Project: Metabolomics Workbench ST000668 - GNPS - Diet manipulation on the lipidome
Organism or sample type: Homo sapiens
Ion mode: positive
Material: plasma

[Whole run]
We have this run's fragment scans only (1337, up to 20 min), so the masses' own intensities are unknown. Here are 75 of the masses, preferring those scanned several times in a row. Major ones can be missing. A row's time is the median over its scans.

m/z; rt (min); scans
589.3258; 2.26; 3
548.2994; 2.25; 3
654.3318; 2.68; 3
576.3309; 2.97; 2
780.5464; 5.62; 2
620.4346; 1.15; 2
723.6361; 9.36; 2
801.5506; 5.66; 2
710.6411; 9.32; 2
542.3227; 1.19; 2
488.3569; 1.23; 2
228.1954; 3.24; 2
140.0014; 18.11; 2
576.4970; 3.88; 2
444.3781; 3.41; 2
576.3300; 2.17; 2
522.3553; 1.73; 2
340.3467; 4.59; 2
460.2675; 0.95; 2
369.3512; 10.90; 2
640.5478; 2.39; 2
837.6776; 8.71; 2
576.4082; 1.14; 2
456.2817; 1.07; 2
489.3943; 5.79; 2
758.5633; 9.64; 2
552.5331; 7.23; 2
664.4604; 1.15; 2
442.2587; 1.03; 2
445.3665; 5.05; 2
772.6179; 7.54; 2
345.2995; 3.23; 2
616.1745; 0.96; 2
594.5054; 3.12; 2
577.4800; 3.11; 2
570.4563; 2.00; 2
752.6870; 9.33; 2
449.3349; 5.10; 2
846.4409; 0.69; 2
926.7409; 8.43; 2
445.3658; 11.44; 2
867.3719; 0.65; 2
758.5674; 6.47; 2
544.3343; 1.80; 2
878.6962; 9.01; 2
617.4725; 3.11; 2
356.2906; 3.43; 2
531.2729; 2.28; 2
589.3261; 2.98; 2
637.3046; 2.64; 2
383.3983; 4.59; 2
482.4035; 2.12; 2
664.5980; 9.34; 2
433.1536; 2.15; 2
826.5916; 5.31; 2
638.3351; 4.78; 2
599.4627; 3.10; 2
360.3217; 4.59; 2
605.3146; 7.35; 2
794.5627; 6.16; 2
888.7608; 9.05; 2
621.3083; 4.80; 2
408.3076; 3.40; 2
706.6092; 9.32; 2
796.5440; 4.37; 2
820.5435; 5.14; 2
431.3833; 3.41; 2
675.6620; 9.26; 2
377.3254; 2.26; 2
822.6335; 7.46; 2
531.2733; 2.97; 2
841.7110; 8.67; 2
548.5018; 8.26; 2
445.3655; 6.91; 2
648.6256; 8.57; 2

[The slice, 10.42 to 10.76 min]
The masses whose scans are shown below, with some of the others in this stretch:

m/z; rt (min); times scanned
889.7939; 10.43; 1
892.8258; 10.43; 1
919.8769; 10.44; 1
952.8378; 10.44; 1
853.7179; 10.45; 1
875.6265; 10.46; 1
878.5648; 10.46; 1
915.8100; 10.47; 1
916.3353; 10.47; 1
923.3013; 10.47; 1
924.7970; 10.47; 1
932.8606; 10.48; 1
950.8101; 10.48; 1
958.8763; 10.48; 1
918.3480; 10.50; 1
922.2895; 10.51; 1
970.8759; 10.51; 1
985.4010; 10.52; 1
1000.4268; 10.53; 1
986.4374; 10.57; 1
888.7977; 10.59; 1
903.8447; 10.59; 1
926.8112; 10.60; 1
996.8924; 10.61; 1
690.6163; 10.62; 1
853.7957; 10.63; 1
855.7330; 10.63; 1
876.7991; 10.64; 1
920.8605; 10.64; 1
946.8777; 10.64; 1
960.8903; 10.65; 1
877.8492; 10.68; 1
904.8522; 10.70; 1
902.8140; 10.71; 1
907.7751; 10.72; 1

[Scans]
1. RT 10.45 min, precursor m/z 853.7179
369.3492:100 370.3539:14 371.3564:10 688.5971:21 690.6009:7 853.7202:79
Tentative composition C53H98NaO6+.

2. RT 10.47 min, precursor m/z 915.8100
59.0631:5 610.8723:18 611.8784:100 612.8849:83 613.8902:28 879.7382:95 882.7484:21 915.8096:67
Tentative composition C57H107N2O6+. This ion alone may not settle the call. Some main peaks are unassigned, so the spectrum may be mixed.

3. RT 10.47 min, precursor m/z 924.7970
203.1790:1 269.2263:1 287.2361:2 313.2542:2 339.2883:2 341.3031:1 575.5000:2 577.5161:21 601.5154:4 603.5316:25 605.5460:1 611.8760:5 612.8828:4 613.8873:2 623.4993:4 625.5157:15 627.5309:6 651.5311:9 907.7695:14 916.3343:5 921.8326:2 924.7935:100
[M+NH4]+ of TG 56:6, C59H102O6 (rule-based lipid annotation). Sum composition; the individual chains are not resolved.
Assigned peaks: m/z 924.7935 precursor; m/z 907.7695 C59H103O6+ loss of NH3; m/z 651.5311 C43H71O4+; m/z 627.5309 C41H71O4+; m/z 625.5157 C41H69O4+; m/z 603.5316 C39H71O4+; m/z 601.5154 C39H69O4+; m/z 577.5161 C37H69O4+; m/z 575.5000 C37H67O4+; m/z 341.3031 C21H41O3+; m/z 339.2883 C21H39O3+; m/z 313.2542 C22H33O+; m/z 287.2361 C20H31O+; m/z 269.2263 C20H29+; m/z 203.1790 C15H23+

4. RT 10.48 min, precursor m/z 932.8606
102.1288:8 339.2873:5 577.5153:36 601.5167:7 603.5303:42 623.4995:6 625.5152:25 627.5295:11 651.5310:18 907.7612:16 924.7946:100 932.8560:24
Composition C59H114NO6+; not identified further. Some main peaks are unassigned, so the spectrum may be mixed.

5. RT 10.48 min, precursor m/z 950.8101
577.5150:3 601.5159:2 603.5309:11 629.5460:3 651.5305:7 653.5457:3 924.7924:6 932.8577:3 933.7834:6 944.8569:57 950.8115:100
Tentative composition C61H106NO6+. What was isolated is the M+2 isotope of that ion.

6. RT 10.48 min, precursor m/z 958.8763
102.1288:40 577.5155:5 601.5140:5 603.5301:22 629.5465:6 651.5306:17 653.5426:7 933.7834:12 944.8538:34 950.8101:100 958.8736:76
Tentative composition C61H116NO6+. This scan alone may not settle the call. Some main peaks are unassigned, so the spectrum may be mixed.

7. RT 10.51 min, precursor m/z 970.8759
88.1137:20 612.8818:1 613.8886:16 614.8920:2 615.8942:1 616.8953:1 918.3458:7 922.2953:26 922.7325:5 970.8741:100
Tentative composition C62H116NO6+.

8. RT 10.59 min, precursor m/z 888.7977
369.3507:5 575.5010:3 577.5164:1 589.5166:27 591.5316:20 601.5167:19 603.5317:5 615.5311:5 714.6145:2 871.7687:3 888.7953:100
[M+NH4]+ of TG 53:3, C56H102O6 (rule-based lipid annotation). Sum composition; the individual chains are not resolved.
Assigned peaks: m/z 888.7953 precursor; m/z 615.5311 C40H71O4+; m/z 603.5317 C39H71O4+; m/z 601.5167 C39H69O4+; m/z 591.5316 C38H71O4+; m/z 589.5166 C38H69O4+; m/z 577.5164 C37H69O4+; m/z 575.5010 C37H67O4+; m/z 369.3507 C27H45+

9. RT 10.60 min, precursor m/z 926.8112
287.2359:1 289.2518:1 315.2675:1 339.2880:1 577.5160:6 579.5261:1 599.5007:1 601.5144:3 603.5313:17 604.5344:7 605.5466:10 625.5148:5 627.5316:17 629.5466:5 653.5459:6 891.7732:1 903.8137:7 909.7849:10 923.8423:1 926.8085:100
[M+NH4]+ of TG 56:5, C59H104O6 (rule-based lipid annotation).
Assigned peaks: m/z 926.8085 precursor; m/z 909.7849 C59H105O6+ loss of NH3; m/z 629.5466 C41H73O4+; m/z 627.5316 C41H71O4+; m/z 605.5466 C39H73O4+; m/z 603.5313 C39H71O4+; m/z 599.5007 C39H67O4+; m/z 577.5160 C37H69O4+; m/z 339.2880 C21H39O3+; m/z 315.2675 C22H35O+; m/z 289.2518 C20H33O+; m/z 287.2359 C20H31O+

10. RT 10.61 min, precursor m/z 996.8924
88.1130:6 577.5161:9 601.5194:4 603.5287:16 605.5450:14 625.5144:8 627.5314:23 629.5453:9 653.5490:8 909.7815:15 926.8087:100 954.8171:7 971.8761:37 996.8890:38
Tentative composition C64H118NO6+. This scan alone may not settle the call.

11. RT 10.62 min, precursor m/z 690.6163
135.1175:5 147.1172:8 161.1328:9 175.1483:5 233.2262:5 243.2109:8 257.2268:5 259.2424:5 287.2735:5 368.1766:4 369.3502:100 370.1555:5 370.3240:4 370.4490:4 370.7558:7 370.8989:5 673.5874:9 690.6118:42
Fragments are those of a cholesteryl ester. Mass fits CE 20:4, C47H76O2, as [M+NH4]+. The chain is known only by its carbons and double bonds.
Assigned peaks: m/z 690.6118 precursor; m/z 369.3502 C27H45+; m/z 287.2735 C21H35+; m/z 259.2424 C19H31+; m/z 257.2268 C19H29+; m/z 243.2109 C18H27+; m/z 233.2262 C17H29+; m/z 175.1483 C13H19+; m/z 161.1328 C12H17+; m/z 147.1172 C11H15+; m/z 135.1175 C10H15+

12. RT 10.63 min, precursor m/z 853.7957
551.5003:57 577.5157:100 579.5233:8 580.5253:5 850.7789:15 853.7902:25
Tentative composition C52H105N2O6+. This ion alone may not settle the call. (p = 0.55).
Assigned peaks: m/z 853.7902 precursor; m/z 577.5157 C32H69N2O6+; m/z 551.5003 C35H67O4+

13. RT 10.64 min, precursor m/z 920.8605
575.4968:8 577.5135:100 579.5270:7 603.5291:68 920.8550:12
Tentative composition C58H114NO6+. This scan alone may not settle the call.

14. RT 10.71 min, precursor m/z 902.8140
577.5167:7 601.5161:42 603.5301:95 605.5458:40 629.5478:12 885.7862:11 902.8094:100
[M+NH4]+ of TG 54:3, C57H104O6 (rule-based lipid annotation).
Assigned peaks: m/z 902.8094 precursor; m/z 885.7862 C57H105O6+ loss of NH3; m/z 629.5478 C41H73O4+; m/z 601.5161 C39H69O4+; m/z 577.5167 C37H69O4+

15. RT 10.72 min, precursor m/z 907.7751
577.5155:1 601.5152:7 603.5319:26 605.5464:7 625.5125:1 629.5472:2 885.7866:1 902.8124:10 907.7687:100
Tentative composition C57H104NaO6+. (p = 0.50) Class: Glycerolipids.

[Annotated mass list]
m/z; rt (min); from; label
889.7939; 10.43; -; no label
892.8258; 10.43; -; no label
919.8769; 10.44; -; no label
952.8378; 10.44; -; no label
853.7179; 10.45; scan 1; tentatively C53H98NaO6+
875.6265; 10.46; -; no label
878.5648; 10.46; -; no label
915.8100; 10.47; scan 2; tentatively C57H107N2O6+ (the spectrum may be mixed)
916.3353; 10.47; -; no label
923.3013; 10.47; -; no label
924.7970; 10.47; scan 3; TG 56:6, C59H102O6 [M+NH4]+
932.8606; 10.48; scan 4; probably C59H114NO6+ (the spectrum may be mixed)
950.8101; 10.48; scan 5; perhaps an isotope peak of C61H106NO6+
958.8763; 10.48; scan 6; tentatively C61H116NO6+ (the spectrum may be mixed)
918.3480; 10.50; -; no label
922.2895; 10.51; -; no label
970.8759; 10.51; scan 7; tentatively C62H116NO6+
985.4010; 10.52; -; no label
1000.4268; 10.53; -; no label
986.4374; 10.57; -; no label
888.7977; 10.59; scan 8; TG 53:3, C56H102O6 [M+NH4]+
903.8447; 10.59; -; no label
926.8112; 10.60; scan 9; TG 56:5, C59H104O6 [M+NH4]+
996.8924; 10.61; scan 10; tentatively C64H118NO6+
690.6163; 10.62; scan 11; CE 20:4, C47H76O2 [M+NH4]+
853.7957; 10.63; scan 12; tentatively C52H105N2O6+
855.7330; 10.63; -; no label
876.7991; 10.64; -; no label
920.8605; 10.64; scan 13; tentatively C58H114NO6+
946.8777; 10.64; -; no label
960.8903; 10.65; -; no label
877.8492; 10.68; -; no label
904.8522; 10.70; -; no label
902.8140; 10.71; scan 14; TG 54:3, C57H104O6 [M+NH4]+
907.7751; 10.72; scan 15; tentatively C57H104NaO6+